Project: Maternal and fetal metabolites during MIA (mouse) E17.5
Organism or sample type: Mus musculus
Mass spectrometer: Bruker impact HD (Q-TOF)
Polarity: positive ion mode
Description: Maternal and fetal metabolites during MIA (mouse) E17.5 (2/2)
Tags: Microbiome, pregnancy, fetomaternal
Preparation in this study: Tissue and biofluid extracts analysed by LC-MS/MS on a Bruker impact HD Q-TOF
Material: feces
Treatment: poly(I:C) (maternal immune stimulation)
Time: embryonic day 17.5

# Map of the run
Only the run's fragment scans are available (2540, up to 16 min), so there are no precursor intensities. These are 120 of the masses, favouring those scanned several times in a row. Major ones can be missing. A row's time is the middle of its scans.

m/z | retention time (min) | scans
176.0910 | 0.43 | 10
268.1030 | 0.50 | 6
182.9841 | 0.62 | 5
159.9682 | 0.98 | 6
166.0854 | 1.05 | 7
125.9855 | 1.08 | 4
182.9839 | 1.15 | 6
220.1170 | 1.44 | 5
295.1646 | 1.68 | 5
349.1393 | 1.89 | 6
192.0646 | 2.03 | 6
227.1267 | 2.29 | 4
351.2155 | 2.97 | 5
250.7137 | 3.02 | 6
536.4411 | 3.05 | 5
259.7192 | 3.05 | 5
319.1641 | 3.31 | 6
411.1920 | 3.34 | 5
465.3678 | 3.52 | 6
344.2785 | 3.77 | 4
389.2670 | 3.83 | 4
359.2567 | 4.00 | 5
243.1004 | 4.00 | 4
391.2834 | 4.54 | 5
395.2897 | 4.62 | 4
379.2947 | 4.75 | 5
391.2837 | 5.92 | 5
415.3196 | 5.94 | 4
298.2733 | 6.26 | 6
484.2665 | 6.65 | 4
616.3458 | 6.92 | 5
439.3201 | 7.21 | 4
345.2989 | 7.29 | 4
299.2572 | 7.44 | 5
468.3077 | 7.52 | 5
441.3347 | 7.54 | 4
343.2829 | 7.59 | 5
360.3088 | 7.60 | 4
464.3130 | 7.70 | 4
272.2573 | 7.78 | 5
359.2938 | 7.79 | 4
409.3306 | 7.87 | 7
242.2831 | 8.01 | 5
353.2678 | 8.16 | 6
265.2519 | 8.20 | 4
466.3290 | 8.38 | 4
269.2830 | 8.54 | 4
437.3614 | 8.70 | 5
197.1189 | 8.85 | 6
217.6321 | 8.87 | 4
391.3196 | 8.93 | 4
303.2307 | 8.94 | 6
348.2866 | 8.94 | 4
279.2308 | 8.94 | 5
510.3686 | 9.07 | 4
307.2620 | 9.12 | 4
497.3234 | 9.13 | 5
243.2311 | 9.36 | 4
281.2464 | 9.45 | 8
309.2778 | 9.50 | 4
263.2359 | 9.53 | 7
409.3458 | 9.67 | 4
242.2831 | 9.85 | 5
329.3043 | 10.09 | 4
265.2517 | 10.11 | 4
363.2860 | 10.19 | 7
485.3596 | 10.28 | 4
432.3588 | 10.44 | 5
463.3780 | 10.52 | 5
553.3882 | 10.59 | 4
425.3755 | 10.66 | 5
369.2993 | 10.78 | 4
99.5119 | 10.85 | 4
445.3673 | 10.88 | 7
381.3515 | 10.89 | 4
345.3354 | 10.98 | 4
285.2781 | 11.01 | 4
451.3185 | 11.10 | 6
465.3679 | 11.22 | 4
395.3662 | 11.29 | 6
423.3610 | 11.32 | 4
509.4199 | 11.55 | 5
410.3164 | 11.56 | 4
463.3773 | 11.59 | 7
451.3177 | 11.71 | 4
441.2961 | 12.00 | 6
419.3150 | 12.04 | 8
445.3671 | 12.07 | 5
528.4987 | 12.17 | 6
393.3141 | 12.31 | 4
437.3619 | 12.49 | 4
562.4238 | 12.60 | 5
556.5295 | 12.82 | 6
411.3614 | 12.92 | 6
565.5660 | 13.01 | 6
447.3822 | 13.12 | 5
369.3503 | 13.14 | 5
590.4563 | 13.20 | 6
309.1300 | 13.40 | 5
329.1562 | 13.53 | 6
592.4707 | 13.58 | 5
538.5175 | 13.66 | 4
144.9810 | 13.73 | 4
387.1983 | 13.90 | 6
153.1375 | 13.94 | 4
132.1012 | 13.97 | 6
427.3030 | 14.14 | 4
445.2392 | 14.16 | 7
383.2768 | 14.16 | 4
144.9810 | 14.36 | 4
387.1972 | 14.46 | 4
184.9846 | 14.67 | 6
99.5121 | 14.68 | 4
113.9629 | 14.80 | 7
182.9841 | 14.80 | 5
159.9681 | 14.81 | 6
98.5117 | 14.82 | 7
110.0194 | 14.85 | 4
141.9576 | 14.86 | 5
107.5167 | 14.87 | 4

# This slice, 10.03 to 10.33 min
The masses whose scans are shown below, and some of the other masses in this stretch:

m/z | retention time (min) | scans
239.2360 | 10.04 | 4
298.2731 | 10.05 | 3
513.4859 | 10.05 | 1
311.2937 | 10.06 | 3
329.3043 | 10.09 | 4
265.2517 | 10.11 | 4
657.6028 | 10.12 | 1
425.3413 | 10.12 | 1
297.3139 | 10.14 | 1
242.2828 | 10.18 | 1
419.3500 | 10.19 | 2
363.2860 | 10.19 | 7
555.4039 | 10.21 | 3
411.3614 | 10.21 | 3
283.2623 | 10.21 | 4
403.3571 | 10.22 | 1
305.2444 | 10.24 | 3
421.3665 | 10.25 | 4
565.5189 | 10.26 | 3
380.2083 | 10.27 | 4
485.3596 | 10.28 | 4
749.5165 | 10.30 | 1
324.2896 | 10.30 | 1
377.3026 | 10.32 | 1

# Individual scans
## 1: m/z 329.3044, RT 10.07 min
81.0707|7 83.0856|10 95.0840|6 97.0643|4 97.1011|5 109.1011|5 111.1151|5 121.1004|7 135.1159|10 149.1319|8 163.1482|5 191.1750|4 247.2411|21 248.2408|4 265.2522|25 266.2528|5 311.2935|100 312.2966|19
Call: Ion C20H41O3+, likely [M+H]+ of C20H40O3; structure open. Confidence 1.00. Class: Fatty Acyls.
Fragment ions: 83.0856: C6H11+; 95.0840: C7H11+; 97.0643: C6H9O+; 97.1011: C7H13+; 109.1011: C8H13+; 121.1004: C9H13+; 135.1159: C10H15+; 149.1319: C11H17+; 163.1482: C12H19+; 247.2411: C18H31+; 265.2522: C18H33O+; 311.2935: C20H39O2+ (loss of H2O)
Structure candidates for C20H40O3 [M+H]+, most likely first: ethyl 12-hydroxyoctadecanoate, CCCCCCC(O)CCCCCCCCCCC(=O)OCC (9%); ethyl 10-hydroxyoctadecanoate, CCCCCCCCC(O)CCCCCCCCC(=O)OCC (7%); ethyl 9-hydroxyoctadecanoate, CCCCCCCCCC(O)CCCCCCCC(=O)OCC (6%); none of these (78%)

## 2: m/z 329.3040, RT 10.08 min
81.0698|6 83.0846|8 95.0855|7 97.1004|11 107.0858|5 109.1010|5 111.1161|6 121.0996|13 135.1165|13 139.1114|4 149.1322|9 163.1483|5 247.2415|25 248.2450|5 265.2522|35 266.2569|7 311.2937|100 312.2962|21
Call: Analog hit: MG 18:1 | [M+H]+ | delta -27.9949 | -CO. Likely C20H40O3, observed as [M+H]+. The formula is firmer than the structure.
Fragment ions: 81.0698: C6H9+; 83.0846: C6H11+; 95.0855: C7H11+; 97.1004: C7H13+; 107.0858: C8H11+; 109.1010: C8H13+; 111.1161: C8H15+; 121.0996: C9H13+; 135.1165: C10H15+; 139.1114: C9H15O+; 149.1322: C11H17+; 163.1483: C12H19+; 247.2415: C18H31+; 265.2522: C18H33O+; 311.2937: C20H39O2+ (loss of H2O)

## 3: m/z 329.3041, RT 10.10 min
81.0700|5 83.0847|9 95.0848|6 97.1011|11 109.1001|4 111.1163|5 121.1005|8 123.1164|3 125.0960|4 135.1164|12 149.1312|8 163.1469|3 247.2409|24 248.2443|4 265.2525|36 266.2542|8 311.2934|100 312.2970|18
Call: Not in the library, but it fragments like Methyl 12-hydroxyoctadecanoate (CCCCCCC(O)CCCCCCCCCCC(=O)OC) offset by +14.0157 = +CH2. That gives C20H40O3 ([M+H]+). Reads as one more CH2 (methylated form or homolog). The scaffold is a hypothesis.
Fragment ions: 81.0700: C6H9+; 83.0847: C6H11+; 95.0848: C7H11+; 97.1011: C7H13+; 109.1001: C8H13+; 111.1163: C8H15+; 121.1005: C9H13+; 123.1164: C9H15+; 125.0960: C8H13O+; 135.1164: C10H15+; 149.1312: C11H17+; 163.1469: C12H19+; 247.2409: C18H31+; 265.2525: C18H33O+; 311.2934: C20H39O2+ (loss of H2O)

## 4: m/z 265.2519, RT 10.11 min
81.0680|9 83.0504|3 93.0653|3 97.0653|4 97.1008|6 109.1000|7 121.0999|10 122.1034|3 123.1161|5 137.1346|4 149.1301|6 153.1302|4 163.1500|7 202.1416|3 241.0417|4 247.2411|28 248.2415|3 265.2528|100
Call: The ion is C18H33O+. Confidence 1.00.
Fragment ions: 97.0653: C6H9O+; 97.1008: C7H13+; 109.1000: C8H13+; 121.0999: C9H13+; 123.1161: C9H15+; 247.2411: C18H31+ (loss of H2O); 265.2528: C18H33O+ (precursor)

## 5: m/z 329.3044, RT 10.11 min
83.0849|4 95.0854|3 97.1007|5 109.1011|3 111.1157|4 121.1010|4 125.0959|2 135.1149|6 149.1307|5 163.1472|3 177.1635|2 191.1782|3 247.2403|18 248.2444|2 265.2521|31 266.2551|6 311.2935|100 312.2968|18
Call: Level 3: related to the [M+H]+ ion of Methyl 12-hydroxyoctadecanoate, CCCCCCC(O)CCCCCCCCCCC(=O)OC, with +CH2 (+14.0157 Da). Likely C20H40O3, observed as [M+H]+. Likely change: one more CH2 (methylated form or homolog). The scaffold is a hypothesis.
Fragment ions: 83.0849: C6H11+; 95.0854: C7H11+; 97.1007: C7H13+; 109.1011: C8H13+; 111.1157: C8H15+; 121.1010: C9H13+; 125.0959: C8H13O+; 149.1307: C11H17+; 163.1472: C12H19+; 177.1635: C13H21+; 247.2403: C18H31+; 265.2521: C18H33O+; 311.2935: C20H39O2+ (loss of H2O)

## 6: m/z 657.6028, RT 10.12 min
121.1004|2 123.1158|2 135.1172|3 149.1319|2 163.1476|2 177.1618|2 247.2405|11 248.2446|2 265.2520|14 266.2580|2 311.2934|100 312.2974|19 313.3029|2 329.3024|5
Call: Appears at about the same time as scan 1, and together they fit one molecule, C20H40O3, as [M+H]+ there and [2M+H]+ here. So this ion is probably C40H81O6+.
Fragment ions: 247.2405: C18H31+; 265.2520: C18H33O+; 311.2934: C20H39O2+; 329.3024: C20H41O3+

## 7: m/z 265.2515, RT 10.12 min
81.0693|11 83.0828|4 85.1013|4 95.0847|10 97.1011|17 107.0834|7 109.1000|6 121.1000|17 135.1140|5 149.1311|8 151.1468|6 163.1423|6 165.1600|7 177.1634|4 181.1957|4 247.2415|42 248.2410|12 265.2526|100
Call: The ion is C18H33O+. Confidence 1.00.
Fragment ions: 81.0693: C6H9+; 85.1013: C6H13+; 95.0847: C7H11+; 97.1011: C7H13+; 109.1000: C8H13+; 121.1000: C9H13+; 149.1311: C11H17+; 151.1468: C11H19+; 177.1634: C13H21+ (loss of C5H12O); 247.2415: C18H31+ (loss of H2O); 265.2526: C18H33O+ (precursor)

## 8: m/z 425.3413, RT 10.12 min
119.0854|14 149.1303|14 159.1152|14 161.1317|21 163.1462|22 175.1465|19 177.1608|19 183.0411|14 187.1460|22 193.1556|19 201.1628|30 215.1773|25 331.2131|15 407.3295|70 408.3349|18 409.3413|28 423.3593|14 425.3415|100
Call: The ion is C29H45O2+. Confidence 1.00.
Fragment ions: 119.0854: C9H11+; 159.1152: C12H15+; 161.1317: C12H17+; 163.1462: C12H19+; 175.1465: C13H19+; 187.1460: C14H19+; 201.1628: C15H21+; 215.1773: C16H23+; 407.3295: C29H43O+ (loss of H2O); 425.3415: C29H45O2+ (precursor)

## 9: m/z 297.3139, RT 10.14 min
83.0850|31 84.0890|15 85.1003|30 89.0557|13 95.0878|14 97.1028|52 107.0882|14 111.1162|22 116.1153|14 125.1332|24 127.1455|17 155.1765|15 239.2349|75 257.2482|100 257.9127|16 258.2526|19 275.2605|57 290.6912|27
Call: Best ion formula, uncertain: C20H41O+. Some main peaks are unassigned, so the spectrum may be mixed.

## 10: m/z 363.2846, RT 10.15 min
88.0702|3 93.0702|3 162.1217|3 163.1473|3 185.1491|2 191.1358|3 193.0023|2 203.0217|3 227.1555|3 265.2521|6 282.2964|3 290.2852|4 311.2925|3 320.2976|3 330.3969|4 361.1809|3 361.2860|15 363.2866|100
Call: Low-mass fragments fit 163.1473 C12H19+, 162.1217 C6H16N3O2+, 93.0702 C7H9+.

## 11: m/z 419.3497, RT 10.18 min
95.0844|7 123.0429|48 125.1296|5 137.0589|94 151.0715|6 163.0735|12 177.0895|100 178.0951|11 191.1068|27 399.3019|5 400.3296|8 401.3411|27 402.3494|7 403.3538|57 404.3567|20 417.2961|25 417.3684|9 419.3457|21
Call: Best ion formula, uncertain: C27H47O3+. Confidence 0.58.
Fragment ions: 95.0844: C7H11+; 123.0429: C7H7O2+; 137.0589: C8H9O2+; 163.0735: C10H11O2+; 177.0895: C11H13O2+; 191.1068: C12H15O2+; 401.3411: C27H45O2+ (loss of H2O); 419.3457: C27H47O3+ (precursor)

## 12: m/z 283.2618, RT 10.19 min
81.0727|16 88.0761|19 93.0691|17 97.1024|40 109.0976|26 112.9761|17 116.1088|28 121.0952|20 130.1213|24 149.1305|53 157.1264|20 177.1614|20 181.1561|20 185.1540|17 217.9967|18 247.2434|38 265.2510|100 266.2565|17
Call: The ion is C18H35O2+.

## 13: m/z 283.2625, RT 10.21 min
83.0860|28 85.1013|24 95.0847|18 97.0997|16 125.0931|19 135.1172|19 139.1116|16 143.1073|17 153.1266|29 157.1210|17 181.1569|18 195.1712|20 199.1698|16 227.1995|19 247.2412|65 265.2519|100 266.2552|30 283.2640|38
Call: The ion is C18H35O2+. Confidence 1.00.
Fragment ions: 83.0860: C6H11+; 85.1013: C6H13+; 95.0847: C7H11+; 97.0997: C7H13+; 135.1172: C10H15+; 139.1116: C9H15O+; 153.1266: C10H17O+; 157.1210: C9H17O2+; 181.1569: C12H21O+; 227.1995: C14H27O2+ (loss of C4H8); 247.2412: C18H31+ (loss of 2 H2O); 265.2519: C18H33O+ (loss of H2O); 283.2640: C18H35O2+ (precursor)

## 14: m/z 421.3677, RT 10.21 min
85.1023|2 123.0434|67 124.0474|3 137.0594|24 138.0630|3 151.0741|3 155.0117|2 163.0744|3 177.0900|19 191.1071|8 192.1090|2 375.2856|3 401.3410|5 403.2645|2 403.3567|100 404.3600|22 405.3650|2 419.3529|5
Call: Ion C27H49O3+, likely [M+H]+ of C27H48O3; structure open. Confidence 0.96. Class: Fatty Acyls.
Fragment ions: 123.0434: C7H7O2+; 137.0594: C8H9O2+; 177.0900: C11H13O2+; 403.3567: C27H47O2+ (loss of H2O)

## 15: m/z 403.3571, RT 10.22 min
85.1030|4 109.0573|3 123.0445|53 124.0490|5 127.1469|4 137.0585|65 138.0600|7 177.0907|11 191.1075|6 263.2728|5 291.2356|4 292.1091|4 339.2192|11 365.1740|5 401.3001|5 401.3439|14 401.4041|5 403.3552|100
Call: Appears at about the same time as scan 14, and the two masses fit one molecule, C27H48O3, as [M+H]+ there and [M+H-H2O]+ here. That would make the ion C27H47O2+.

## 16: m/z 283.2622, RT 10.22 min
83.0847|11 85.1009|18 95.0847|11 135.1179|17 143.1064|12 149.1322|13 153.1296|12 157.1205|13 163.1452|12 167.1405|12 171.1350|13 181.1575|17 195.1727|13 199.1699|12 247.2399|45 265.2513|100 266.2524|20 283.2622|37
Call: The ion is C18H35O2+. Confidence 1.00.
Fragment ions: 83.0847: C6H11+; 85.1009: C6H13+; 95.0847: C7H11+; 143.1064: C8H15O2+; 149.1322: C11H17+; 157.1205: C9H17O2+; 181.1575: C12H21O+; 195.1727: C13H23O+ (loss of C5H12O); 247.2399: C18H31+ (loss of 2 H2O); 265.2513: C18H33O+ (loss of H2O); 283.2622: C18H35O2+ (precursor)

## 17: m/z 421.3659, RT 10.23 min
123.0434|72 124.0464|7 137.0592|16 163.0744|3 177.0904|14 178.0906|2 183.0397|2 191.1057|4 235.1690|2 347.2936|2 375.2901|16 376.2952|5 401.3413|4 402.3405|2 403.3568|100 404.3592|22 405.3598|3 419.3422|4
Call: Ion C27H49O3+, likely [M+H]+ of C27H48O3; structure open. Confidence 0.96. Class: Fatty Acyls.
Fragment ions: 123.0434: C7H7O2+; 137.0592: C8H9O2+; 177.0904: C11H13O2+; 191.1057: C12H15O2+; 403.3568: C27H47O2+ (loss of H2O)

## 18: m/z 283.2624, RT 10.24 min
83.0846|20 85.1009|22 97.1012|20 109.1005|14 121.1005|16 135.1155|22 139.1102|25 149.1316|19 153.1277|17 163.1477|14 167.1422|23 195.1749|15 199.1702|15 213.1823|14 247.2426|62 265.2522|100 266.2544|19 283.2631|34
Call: The ion is C18H35O2+. Confidence 1.00.
Fragment ions: 83.0846: C6H11+; 85.1009: C6H13+; 97.1012: C7H13+; 109.1005: C8H13+; 121.1005: C9H13+; 135.1155: C10H15+; 139.1102: C9H15O+; 149.1316: C11H17+; 167.1422: C11H19O+; 213.1823: C13H25O2+ (loss of C5H10); 265.2522: C18H33O+ (loss of H2O); 283.2631: C18H35O2+ (precursor)

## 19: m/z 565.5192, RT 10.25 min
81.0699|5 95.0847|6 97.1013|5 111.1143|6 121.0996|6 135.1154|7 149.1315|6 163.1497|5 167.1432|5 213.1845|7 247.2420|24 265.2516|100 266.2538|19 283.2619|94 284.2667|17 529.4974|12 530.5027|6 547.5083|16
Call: The ion is C36H69O4+. Confidence 1.00. Class: Fatty Acyls.
Fragment ions: 81.0699: C6H9+; 95.0847: C7H11+; 97.1013: C7H13+; 121.0996: C9H13+; 135.1154: C10H15+; 149.1315: C11H17+; 167.1432: C11H19O+; 213.1845: C13H25O2+; 247.2420: C18H31+; 265.2516: C18H33O+; 283.2619: C18H35O2+; 529.4974: C36H65O2+ (loss of 2 H2O); 547.5083: C36H67O3+ (loss of H2O)

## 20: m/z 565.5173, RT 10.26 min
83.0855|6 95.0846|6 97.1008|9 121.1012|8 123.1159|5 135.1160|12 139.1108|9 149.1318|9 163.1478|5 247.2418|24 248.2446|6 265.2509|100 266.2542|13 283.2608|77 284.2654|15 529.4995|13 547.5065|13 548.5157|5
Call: The ion is C36H69O4+. Confidence 1.00. Class: Fatty Acyls.
Fragment ions: 83.0855: C6H11+; 95.0846: C7H11+; 97.1008: C7H13+; 121.1012: C9H13+; 123.1159: C9H15+; 135.1160: C10H15+; 139.1108: C9H15O+; 149.1318: C11H17+; 163.1478: C12H19+; 247.2418: C18H31+; 265.2509: C18H33O+; 283.2608: C18H35O2+; 547.5065: C36H67O3+ (loss of H2O)

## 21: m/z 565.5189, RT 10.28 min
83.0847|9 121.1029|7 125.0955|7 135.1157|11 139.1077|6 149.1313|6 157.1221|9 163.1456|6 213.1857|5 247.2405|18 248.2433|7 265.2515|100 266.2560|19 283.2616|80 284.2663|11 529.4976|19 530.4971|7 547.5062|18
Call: The ion is C36H69O4+. Confidence 1.00. Class: Fatty Acyls.
Fragment ions: 83.0847: C6H11+; 125.0955: C8H13O+; 135.1157: C10H15+; 149.1313: C11H17+; 157.1221: C9H17O2+; 247.2405: C18H31+; 265.2515: C18H33O+; 283.2616: C18H35O2+; 529.4976: C36H65O2+ (loss of 2 H2O); 547.5062: C36H67O3+ (loss of H2O)

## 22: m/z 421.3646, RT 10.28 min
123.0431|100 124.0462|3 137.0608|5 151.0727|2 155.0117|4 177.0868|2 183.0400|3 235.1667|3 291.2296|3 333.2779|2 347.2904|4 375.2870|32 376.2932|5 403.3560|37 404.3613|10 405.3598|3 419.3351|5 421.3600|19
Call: Ion C27H49O3+, likely [M+H]+ of C27H48O3; structure open. Confidence 0.98.
Fragment ions: 123.0431: C7H7O2+; 347.2904: C23H39O2+ (loss of C4H10O); 403.3560: C27H47O2+ (loss of H2O)

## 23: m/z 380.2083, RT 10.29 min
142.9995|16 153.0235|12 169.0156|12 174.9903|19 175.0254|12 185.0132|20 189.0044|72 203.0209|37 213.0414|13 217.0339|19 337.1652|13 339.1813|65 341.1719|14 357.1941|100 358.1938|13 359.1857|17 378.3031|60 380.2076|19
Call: Unassigned.

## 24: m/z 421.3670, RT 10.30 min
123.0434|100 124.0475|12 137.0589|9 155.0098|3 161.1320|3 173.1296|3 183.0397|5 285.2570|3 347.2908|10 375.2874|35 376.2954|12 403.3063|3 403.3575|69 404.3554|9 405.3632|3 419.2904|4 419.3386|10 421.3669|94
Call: Ion C27H49O3+, likely [M+H]+ of C27H48O3; structure open. Confidence 0.97.
Fragment ions: 123.0434: C7H7O2+; 137.0589: C8H9O2+; 347.2908: C23H39O2+ (loss of C4H10O); 403.3575: C27H47O2+ (loss of H2O); 421.3669: C27H49O3+ (precursor)

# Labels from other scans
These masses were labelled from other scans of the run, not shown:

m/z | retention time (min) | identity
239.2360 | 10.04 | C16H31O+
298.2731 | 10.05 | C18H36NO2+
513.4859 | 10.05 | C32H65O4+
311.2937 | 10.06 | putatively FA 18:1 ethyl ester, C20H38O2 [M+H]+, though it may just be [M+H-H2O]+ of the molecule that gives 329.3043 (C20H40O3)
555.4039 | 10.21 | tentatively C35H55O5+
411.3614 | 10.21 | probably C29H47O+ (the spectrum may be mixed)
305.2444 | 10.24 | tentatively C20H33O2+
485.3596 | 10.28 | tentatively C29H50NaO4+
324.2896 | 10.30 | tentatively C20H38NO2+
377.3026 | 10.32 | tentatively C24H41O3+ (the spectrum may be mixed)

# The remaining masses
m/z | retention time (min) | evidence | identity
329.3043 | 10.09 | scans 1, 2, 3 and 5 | probably C20H40O3 [M+H]+
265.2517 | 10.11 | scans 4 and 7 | C18H33O+
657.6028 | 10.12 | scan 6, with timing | probably [2M+H]+ of the molecule that gives 329.3043 (C20H40O3)
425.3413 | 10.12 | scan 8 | C29H45O2+
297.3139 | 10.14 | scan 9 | tentatively C20H41O+ (the spectrum may be mixed)
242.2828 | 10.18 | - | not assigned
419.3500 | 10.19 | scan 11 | tentatively C27H47O3+
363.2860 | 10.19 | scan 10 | not assigned
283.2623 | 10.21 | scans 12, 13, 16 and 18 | probably C18H35O2+
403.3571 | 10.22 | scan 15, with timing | probably [M+H-H2O]+ of the molecule that gives 421.3665 (C27H48O3)
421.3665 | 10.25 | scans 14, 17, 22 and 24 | probably C27H48O3 [M+H]+
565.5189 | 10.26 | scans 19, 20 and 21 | C36H69O4+
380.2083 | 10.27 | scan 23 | not assigned
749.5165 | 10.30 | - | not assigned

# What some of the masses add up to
- At 10.09 min, 2 masses probably come from one molecule, C20H40O3: 329.3043 [M+H]+ and 657.6028 [2M+H]+.
- At 10.25 min, 2 masses probably come from one molecule, C27H48O3: 421.3665 [M+H]+ and 403.3571 [M+H-H2O]+.